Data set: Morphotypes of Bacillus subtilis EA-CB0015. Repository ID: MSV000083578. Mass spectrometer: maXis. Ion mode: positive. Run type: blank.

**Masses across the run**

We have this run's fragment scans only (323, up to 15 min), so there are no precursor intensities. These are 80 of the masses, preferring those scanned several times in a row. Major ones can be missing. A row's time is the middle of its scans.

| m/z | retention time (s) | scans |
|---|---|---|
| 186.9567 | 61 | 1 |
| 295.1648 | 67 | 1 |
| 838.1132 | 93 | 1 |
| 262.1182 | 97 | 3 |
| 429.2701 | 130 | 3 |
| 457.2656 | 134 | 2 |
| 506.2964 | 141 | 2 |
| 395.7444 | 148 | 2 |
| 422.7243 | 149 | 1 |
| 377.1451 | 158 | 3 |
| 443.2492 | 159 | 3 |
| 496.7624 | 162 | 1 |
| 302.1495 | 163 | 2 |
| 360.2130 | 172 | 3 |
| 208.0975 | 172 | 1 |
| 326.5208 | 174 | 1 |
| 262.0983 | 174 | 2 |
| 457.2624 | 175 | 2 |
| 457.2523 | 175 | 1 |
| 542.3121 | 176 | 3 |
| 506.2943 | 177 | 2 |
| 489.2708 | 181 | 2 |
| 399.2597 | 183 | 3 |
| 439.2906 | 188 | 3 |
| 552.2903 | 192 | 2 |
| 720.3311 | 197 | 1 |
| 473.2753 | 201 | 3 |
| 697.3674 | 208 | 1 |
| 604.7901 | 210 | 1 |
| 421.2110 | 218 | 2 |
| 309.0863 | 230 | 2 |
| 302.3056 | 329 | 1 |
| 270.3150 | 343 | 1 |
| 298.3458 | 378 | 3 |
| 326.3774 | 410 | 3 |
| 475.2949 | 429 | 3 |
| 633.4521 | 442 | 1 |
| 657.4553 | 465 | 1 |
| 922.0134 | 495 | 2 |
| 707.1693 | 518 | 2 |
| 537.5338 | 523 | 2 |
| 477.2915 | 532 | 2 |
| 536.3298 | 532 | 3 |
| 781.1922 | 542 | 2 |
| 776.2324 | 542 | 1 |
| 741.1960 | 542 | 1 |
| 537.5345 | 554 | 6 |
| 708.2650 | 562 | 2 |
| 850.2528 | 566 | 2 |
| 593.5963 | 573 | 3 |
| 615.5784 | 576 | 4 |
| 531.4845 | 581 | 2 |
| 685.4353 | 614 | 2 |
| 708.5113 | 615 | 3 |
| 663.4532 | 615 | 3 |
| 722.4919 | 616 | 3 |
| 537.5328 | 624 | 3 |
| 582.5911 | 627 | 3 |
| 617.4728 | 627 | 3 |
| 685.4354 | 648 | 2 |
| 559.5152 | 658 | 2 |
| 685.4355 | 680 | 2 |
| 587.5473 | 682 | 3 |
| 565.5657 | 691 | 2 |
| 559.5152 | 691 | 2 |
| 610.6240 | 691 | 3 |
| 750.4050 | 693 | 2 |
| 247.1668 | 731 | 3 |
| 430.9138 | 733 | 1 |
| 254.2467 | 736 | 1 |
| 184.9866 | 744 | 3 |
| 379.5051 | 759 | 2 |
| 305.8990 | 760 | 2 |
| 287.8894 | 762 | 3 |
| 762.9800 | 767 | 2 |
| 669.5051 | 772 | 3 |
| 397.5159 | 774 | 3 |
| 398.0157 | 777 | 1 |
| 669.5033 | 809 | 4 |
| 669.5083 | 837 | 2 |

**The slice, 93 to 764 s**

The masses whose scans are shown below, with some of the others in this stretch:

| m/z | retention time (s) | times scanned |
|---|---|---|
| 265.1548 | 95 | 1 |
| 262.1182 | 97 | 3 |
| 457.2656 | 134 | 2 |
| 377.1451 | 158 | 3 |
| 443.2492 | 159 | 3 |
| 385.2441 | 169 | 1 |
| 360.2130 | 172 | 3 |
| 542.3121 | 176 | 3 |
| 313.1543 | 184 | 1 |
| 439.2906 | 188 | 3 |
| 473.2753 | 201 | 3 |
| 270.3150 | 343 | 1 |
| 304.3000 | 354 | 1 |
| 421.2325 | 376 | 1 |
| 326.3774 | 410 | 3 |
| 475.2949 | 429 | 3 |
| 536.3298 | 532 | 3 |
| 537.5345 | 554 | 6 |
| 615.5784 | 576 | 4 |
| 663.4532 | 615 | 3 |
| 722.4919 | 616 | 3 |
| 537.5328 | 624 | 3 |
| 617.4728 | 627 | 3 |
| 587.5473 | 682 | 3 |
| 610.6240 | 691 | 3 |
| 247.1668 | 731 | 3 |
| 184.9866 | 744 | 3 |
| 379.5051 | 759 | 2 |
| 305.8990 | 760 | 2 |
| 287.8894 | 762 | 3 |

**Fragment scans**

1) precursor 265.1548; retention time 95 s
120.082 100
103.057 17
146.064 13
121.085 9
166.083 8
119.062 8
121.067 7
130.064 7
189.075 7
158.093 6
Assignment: Likely formula C14H20N2O3 ([M+H]+, ion C14H21N2O3+). Confidence 0.95. Likely class: Carboxylic acids and derivatives.

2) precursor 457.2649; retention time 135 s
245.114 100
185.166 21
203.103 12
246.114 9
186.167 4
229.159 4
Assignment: Ion formula C21H37N4O7+; adduct and structure open. Confidence 1.00.

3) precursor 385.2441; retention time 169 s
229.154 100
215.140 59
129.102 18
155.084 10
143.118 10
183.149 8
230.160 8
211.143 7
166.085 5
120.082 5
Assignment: Likely formula C18H32N4O5 ([M+H]+, ion C18H33N4O5+). Confidence 0.94. Likely class: Polypeptides.
Possible structures for C18H32N4O5 [M+H]+ (probability): CCC(C)C(NC(=O)C1CCCN1C(=O)CNC(=O)C(N)C(C)C)C(=O)O (in silico) (9%) | CC(C)CC(NC(=O)C1CCCN1C(=O)CNC(=O)C(N)C(C)C)C(=O)O (in silico) (4%) | other (87%)

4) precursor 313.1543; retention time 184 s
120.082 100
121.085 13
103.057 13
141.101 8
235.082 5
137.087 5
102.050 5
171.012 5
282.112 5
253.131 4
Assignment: Likely formula C18H20N2O3 ([M+H]+, ion C18H21N2O3+). Confidence 0.99. Likely class: Carboxylic acids and derivatives.
Possible structures for C18H20N2O3 [M+H]+ (probability): Phe-Phe, NC(Cc1ccccc1)C(=O)NC(Cc1ccccc1)C(=O)O (36%) | Cc1ccc(NC(=O)NC(Cc2ccccc2)C(=O)O)cc1C (3%) | other (61%)

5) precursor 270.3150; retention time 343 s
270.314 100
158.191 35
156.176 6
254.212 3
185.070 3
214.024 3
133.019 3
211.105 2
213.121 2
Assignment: Ion formula C18H40N+; adduct and structure open. Confidence 0.98.

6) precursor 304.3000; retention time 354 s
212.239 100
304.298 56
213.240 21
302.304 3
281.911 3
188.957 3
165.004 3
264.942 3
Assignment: Ion formula C21H38N+; adduct and structure open. Confidence 0.99. Likely class: Benzene and substituted derivatives.

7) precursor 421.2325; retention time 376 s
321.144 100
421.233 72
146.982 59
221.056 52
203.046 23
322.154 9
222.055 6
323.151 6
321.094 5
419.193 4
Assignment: Likely formula C18H39O7P ([M+Na]+, ion C18H39NaO7P+). Confidence 0.98. Likely class: Organic phosphoric acids and derivatives.
Possible structures for C18H39O7P [M+Na]+ (probability): Tri(butoxyethyl)phosphate, CCCCOCCOP(=O)(OCCOCCCC)OCCOCCCC (17%) | other (83%)

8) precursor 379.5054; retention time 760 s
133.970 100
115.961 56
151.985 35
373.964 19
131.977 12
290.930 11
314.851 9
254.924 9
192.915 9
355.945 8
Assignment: Reads as inorganic or metal-containing ion. This scan alone may not settle the call. Confidence 0.73.

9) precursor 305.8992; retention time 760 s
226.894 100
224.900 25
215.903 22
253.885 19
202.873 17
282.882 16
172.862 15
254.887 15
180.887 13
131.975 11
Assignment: Reads as inorganic or metal-containing ion. This scan alone may not settle the call. Confidence 0.78.

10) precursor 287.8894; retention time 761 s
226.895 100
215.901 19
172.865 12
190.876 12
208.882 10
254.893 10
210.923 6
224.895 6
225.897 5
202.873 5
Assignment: Reads as inorganic or metal-containing ion. Confidence 0.80.

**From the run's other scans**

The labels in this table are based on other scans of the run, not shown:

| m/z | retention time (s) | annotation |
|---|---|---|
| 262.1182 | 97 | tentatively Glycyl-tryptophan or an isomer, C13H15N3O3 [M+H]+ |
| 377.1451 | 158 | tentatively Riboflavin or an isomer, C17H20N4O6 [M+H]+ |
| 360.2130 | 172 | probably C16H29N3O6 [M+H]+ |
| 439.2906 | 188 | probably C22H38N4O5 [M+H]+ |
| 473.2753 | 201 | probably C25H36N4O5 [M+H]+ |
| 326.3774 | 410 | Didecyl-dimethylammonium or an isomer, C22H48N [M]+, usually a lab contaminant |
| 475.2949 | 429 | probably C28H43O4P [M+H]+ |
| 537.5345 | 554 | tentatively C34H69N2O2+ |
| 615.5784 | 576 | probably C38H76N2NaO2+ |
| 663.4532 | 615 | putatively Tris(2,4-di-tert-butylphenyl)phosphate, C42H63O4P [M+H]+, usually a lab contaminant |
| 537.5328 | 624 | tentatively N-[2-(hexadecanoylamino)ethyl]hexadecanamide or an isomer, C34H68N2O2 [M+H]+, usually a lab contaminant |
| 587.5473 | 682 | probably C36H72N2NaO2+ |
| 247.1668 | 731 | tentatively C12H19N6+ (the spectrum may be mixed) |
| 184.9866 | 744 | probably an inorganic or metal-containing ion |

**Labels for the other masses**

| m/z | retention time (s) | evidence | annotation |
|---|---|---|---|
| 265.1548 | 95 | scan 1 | probably C14H20N2O3 [M+H]+ |
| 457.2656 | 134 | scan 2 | C21H37N4O7+ |
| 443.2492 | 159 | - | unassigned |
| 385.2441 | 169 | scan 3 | probably C18H32N4O5 [M+H]+ |
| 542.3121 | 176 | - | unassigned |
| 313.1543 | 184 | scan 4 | probably C18H20N2O3 [M+H]+ |
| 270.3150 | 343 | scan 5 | C18H40N+ |
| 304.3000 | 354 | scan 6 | C21H38N+ |
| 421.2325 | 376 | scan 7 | probably C18H39O7P [M+Na]+ |
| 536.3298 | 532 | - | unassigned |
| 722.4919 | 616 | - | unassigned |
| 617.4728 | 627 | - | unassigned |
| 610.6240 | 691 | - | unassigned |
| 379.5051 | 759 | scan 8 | probably an inorganic or metal-containing ion |
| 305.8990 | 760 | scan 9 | probably an inorganic or metal-containing ion |
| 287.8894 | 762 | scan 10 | probably an inorganic or metal-containing ion |